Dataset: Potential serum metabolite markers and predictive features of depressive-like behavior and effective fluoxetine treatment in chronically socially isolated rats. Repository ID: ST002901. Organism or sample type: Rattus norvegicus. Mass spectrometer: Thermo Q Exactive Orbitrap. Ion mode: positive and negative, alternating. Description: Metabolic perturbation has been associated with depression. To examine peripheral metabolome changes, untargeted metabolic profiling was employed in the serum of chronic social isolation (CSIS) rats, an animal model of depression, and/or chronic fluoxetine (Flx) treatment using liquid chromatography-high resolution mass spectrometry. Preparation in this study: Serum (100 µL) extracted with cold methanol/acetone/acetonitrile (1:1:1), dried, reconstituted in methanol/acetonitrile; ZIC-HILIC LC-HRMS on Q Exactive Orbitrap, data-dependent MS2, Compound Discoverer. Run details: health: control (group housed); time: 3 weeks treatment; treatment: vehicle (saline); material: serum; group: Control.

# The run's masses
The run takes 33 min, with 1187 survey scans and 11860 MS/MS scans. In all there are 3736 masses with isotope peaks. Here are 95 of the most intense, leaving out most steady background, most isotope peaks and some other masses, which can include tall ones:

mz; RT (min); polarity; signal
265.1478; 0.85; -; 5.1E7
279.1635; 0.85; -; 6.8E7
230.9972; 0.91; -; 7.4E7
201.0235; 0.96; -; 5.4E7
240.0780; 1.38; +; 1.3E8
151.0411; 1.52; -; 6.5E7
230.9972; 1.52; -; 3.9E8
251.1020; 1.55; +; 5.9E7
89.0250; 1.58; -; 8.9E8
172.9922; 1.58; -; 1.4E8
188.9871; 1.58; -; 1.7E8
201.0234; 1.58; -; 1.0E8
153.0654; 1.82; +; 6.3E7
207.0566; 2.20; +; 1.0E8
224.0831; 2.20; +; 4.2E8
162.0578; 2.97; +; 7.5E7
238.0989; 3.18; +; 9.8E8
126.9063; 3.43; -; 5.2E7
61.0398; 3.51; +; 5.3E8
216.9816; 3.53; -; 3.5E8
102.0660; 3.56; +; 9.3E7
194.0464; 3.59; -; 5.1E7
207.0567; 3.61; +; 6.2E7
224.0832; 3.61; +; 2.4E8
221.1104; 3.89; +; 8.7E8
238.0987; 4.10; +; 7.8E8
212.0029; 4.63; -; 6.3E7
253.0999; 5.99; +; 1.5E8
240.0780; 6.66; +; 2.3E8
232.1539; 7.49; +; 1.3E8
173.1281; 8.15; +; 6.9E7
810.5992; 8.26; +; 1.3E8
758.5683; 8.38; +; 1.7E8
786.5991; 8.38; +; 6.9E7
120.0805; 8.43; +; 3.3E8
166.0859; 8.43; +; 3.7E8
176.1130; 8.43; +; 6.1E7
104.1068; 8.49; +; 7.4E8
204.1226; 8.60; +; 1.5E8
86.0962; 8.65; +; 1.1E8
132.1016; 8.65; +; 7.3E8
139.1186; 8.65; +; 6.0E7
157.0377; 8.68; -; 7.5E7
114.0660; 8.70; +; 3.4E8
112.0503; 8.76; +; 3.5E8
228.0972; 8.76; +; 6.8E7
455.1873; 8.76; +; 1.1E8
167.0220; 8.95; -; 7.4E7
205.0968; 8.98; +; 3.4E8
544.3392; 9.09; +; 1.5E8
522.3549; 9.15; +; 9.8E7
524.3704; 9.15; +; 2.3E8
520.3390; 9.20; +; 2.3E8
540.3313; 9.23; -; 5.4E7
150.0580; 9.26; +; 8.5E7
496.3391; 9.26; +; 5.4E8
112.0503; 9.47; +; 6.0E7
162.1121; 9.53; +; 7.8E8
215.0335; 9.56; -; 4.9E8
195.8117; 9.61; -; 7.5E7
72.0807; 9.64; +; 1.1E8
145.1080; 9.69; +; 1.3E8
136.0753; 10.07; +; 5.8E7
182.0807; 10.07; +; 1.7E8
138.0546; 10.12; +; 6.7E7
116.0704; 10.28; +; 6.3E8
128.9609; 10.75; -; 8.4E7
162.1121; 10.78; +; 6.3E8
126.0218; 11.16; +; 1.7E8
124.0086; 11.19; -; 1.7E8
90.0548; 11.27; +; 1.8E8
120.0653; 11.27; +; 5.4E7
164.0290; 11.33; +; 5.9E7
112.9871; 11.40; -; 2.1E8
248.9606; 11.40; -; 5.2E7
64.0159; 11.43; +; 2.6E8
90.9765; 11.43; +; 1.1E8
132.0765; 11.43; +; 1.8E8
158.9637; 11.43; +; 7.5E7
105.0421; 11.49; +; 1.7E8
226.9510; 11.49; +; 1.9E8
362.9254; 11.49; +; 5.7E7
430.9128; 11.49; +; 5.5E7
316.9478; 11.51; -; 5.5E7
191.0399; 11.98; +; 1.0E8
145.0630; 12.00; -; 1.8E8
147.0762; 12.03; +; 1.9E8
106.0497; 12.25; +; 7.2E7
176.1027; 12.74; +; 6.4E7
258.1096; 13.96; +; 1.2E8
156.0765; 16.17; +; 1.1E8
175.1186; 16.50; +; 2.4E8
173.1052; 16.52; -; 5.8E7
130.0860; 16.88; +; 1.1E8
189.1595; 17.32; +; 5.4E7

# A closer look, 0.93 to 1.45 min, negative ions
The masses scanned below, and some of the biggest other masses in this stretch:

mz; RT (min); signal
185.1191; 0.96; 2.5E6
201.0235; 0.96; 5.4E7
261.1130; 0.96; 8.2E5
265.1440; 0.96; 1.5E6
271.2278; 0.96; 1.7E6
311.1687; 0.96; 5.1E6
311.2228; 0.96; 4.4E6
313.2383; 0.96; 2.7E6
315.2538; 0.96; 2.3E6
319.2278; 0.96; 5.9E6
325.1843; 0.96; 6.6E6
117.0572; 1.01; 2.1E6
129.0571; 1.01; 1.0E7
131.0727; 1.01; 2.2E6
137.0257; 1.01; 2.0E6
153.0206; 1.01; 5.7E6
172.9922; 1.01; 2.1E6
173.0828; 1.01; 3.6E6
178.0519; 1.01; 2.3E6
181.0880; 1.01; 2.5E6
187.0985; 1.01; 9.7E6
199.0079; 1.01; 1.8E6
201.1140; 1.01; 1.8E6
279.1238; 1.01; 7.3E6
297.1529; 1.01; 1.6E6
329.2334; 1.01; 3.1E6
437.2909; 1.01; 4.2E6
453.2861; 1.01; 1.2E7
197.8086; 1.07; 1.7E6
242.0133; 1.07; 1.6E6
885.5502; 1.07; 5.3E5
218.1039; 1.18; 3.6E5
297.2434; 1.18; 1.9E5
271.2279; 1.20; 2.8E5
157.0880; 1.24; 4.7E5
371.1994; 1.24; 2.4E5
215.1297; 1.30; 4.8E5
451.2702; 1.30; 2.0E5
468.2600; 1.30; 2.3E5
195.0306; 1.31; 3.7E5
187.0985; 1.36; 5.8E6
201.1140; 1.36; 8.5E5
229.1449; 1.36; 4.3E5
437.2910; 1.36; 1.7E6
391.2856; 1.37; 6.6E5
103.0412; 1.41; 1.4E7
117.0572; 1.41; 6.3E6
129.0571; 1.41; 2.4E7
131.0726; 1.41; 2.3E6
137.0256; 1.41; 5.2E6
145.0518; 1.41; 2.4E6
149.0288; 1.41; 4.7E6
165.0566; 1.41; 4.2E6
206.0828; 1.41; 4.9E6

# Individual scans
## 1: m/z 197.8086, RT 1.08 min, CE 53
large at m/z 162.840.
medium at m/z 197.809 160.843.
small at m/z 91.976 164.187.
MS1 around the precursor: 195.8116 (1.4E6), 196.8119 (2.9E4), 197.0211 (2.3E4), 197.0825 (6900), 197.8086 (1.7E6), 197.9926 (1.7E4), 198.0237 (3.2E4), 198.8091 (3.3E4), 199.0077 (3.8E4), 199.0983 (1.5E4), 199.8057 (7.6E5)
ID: Reads as inorganic or metal-containing ion. A better scan would help confirm this.

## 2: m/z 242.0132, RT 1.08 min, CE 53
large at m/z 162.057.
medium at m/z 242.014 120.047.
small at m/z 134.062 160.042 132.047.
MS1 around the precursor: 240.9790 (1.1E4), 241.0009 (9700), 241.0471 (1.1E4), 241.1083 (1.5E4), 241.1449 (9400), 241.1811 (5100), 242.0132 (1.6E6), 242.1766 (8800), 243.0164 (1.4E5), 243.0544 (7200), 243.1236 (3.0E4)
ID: C9H8NO5S-; most likely C9H9NO5S as [M-H]-. No structure assigned.
Peaks:
242.014 C9H8NO5S- (precursor)
162.057 C9H8NO2-
160.042 C9H6NO2-
134.062 C8H8NO-
132.047 C8H6NO-
Structure candidates for C9H9NO5S [M-H]-, most likely first:
14% O=C1CCc2c(cccc2OS(=O)(=O)O)N1 (in silico)
3% O=C1CCc2cccc(OS(=O)(=O)O)c2N1 (in silico)
83% not listed

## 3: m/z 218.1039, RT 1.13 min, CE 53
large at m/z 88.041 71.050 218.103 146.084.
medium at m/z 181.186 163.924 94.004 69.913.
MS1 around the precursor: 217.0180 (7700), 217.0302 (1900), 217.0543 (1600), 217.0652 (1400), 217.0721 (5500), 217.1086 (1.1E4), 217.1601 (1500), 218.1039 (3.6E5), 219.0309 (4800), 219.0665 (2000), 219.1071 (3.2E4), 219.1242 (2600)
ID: [M-H]- of C9H17NO5; best candidate, uncertain: pantothenic acid, CC(C)(CO)C(O)C(=O)NCCC(=O)O. A better scan would help confirm this.
Peaks:
218.103 C9H16NO5- (precursor)
88.041 C3H6NO2-
71.050 C4H7O-
Structure candidates for C9H17NO5 [M-H]-, most likely first:
68% pantothenic acid, CC(C)(CO)C(O)C(=O)NCCC(=O)O
6% CC(C)(CO)C(O)C(=O)OCCC(N)=O
26% not listed

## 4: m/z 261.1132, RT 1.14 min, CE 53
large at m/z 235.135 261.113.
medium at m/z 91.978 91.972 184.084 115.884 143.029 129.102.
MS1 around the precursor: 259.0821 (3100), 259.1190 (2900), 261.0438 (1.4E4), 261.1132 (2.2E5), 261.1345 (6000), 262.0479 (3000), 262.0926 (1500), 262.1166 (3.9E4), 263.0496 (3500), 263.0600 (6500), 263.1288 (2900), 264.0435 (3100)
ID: Ion formula probably C15H17O4-. A better scan would help confirm this. Much of the strong signal is not assigned to this ion.

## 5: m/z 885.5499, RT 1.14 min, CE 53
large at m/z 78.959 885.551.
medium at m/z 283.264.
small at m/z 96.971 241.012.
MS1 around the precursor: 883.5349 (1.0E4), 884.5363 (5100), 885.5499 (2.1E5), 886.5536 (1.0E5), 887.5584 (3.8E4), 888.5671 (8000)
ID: Likely the lipid PI 38:4 (C47H83O13P, [M-H]-).
Peaks:
885.551 C47H82O13P- (precursor)
241.012 C6H10O8P-
96.971 H2O4P-
78.959 O3P-

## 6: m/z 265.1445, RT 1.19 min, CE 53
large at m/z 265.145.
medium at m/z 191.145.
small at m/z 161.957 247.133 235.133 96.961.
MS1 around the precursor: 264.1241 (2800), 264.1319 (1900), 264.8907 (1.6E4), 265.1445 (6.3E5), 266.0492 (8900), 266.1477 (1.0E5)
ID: C15H21O4-; most likely C15H22O4 as [M-H]-. No structure assigned.
Peaks:
265.145 C15H21O4- (precursor)
191.145 C13H19O-
Structure candidates for C15H22O4 [M-H]-, most likely first:
43% CC1C(=O)CC2C3CCC(C(=O)O)C12CC3(C)CO
57% not listed

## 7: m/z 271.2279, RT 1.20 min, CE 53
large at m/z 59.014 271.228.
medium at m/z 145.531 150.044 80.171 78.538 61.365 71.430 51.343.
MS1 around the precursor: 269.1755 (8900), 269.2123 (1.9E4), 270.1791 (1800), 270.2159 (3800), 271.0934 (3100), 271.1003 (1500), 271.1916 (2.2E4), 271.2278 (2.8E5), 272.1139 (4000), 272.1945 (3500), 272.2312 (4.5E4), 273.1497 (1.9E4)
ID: The ion is C16H31O3-. A better scan would help confirm this. Much of the strong signal is not assigned to this ion.

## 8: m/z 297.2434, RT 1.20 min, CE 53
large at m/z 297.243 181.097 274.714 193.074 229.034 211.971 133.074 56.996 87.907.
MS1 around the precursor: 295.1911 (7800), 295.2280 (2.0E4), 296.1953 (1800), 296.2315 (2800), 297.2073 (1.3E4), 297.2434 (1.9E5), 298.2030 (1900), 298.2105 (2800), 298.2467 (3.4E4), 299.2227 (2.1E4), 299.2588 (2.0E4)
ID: Ion formula probably C18H33O3-. Much of the strong signal is not assigned to this ion.

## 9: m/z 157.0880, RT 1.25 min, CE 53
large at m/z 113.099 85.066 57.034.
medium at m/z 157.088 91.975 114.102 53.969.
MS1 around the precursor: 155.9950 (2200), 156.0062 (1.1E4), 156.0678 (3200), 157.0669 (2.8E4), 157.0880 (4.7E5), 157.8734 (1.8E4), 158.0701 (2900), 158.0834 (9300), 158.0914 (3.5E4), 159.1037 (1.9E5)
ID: Ion formula probably C8H13O3-.

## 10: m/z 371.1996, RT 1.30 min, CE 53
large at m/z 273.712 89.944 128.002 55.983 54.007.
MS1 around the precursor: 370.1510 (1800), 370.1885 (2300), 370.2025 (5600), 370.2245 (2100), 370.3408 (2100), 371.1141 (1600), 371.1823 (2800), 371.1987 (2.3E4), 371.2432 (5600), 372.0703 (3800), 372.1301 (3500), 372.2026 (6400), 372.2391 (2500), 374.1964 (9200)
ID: Ion formula probably C20H32ClO4-. A better scan would help confirm this. Much of the strong signal is not assigned to this ion.

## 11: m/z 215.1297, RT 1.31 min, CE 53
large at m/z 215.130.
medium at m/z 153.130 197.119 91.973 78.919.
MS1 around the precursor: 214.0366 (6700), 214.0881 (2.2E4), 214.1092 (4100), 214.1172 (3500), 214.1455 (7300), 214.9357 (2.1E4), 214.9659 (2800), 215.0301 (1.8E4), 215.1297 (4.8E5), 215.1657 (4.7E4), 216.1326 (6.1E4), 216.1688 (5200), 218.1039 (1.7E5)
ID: C11H19O4-; most likely C11H20O4 as [M-H]-. No structure assigned.
Peaks:
215.130 C11H19O4- (precursor)
197.119 C11H17O3-
153.130 C10H17O-
Structure candidates for C11H20O4 [M-H]-, most likely first:
16% Undecanedioic acid, O=C(O)CCCCCCCCCC(=O)O
84% not listed

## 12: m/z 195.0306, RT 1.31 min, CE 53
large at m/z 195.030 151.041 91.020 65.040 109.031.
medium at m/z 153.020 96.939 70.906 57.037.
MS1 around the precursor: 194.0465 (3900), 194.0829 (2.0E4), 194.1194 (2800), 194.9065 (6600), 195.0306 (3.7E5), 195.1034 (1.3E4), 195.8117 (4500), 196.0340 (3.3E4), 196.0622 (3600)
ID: C9H7O5-; most likely C9H8O5 as [M-H]-. No structure assigned.
Peaks:
195.030 C9H7O5- (precursor)
153.020 C7H5O4-
151.041 C8H7O3-
65.040 C5H5-
Structure candidates for C9H8O5 [M-H]-, most likely first:
16% (3-carboxyoxyphenyl) acetate, CC(=O)Oc1cccc(OC(=O)O)c1
84% not listed

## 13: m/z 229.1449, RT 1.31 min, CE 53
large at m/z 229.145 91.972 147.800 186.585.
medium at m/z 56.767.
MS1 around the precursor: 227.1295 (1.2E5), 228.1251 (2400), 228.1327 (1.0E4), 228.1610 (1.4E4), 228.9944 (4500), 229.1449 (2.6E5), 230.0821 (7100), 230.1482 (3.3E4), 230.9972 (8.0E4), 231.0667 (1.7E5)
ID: Ion formula probably C12H21O4-. A better scan would help confirm this. Much of the strong signal is not assigned to this ion.

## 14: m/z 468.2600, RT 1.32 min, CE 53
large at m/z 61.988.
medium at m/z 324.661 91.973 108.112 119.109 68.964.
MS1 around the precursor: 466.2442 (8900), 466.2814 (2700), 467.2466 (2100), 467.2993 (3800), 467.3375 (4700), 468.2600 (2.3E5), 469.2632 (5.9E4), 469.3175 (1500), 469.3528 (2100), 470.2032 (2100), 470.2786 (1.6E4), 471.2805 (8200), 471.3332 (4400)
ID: Candidate ion formulas, none certain: C24H38NO8-, score 0.57. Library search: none.

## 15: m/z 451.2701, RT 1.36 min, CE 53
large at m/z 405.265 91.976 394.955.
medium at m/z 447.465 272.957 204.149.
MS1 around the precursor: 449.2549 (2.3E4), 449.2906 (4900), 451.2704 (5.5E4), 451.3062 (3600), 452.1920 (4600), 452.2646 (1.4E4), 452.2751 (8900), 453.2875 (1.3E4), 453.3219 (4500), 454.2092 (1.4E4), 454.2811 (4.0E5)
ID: Ion formula probably C25H39O7-. A better scan would help confirm this. Much of the strong signal is not assigned to this ion.

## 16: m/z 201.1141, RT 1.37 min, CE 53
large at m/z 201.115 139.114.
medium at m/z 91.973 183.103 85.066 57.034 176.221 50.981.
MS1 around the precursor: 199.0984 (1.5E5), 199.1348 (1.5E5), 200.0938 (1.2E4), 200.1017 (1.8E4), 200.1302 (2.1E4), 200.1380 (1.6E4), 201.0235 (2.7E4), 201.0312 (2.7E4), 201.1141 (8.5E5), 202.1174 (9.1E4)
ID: C10H17O4-; most likely C10H18O4 as [M-H]-. No structure assigned. Class: Fatty Acyls.
Peaks:
201.115 C10H17O4- (precursor)
183.103 C10H15O3-
139.114 C9H15O-
85.066 C5H9O-
57.034 C3H5O-
Structure candidates for C10H18O4 [M-H]-, most likely first:
26% Sebacic acid, O=C(O)CCCCCCCCC(=O)O
5% 3-tert-butyladipic acid, CC(C)(C)C(CCC(=O)O)CC(=O)O
69% not listed

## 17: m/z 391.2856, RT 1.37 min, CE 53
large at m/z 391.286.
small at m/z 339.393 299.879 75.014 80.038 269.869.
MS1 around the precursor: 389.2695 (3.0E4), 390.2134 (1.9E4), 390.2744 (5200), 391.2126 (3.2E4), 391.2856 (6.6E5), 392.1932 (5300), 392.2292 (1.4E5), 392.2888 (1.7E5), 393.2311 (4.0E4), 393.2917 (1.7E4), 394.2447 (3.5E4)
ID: Ion formula probably C24H39O4-. Another ion of the same compound would help confirm this.

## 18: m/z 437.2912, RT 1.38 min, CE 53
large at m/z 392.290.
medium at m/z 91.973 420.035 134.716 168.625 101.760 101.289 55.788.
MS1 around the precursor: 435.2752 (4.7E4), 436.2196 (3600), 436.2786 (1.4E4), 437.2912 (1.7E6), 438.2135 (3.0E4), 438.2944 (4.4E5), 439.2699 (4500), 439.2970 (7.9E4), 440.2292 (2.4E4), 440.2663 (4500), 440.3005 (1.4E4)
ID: Ion formula probably C25H41O6-. Another ion of the same compound would help confirm this. Much of the strong signal is not assigned to this ion.

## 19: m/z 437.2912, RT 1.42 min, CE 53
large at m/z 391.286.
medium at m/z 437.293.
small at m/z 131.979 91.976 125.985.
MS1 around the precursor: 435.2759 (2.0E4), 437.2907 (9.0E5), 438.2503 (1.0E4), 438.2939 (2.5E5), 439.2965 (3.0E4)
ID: Ion formula probably C25H41O6-.
Peaks:
437.293 C25H41O6- (precursor)
391.286 C24H39O4-

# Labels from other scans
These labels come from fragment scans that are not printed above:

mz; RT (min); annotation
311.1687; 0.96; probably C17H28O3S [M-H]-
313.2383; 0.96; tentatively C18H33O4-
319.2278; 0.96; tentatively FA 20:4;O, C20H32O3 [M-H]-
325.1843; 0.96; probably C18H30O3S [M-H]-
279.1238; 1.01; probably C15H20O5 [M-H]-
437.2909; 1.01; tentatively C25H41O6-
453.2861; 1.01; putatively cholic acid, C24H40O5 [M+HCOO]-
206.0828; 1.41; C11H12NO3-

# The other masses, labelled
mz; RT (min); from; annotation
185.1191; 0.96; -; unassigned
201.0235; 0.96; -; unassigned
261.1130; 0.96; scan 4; tentatively C15H17O4- (the spectrum may be mixed)
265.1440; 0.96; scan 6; probably C15H22O4 [M-H]-
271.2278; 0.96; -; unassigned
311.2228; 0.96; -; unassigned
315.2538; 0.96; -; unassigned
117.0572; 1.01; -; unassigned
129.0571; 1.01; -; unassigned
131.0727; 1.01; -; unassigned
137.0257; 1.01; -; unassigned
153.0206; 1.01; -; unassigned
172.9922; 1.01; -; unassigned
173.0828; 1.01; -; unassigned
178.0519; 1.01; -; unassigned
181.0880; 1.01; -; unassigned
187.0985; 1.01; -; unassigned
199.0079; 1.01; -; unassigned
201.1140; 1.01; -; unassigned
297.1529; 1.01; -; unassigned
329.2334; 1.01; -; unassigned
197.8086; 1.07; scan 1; probably an inorganic or metal-containing ion
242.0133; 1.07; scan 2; probably C9H9NO5S [M-H]-
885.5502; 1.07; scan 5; likely PI 38:4, C47H83O13P [M-H]-
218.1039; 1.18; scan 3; tentatively pantothenic acid, C9H17NO5 [M-H]-
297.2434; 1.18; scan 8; tentatively C18H33O3- (the spectrum may be mixed)
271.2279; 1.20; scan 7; probably C16H31O3- (the spectrum may be mixed)
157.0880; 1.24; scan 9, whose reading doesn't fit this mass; unassigned
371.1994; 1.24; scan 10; tentatively C20H32ClO4- (the spectrum may be mixed)
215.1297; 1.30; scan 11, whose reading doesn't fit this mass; unassigned
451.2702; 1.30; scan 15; tentatively C25H39O7- (the spectrum may be mixed)
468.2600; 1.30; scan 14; unassigned
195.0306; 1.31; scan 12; probably C9H8O5 [M-H]-
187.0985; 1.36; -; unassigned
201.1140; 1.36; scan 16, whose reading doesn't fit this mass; unassigned
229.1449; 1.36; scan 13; tentatively C12H21O4- (the spectrum may be mixed)
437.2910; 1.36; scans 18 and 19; tentatively C25H41O6- (the spectrum may be mixed)
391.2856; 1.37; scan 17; tentatively C24H39O4-
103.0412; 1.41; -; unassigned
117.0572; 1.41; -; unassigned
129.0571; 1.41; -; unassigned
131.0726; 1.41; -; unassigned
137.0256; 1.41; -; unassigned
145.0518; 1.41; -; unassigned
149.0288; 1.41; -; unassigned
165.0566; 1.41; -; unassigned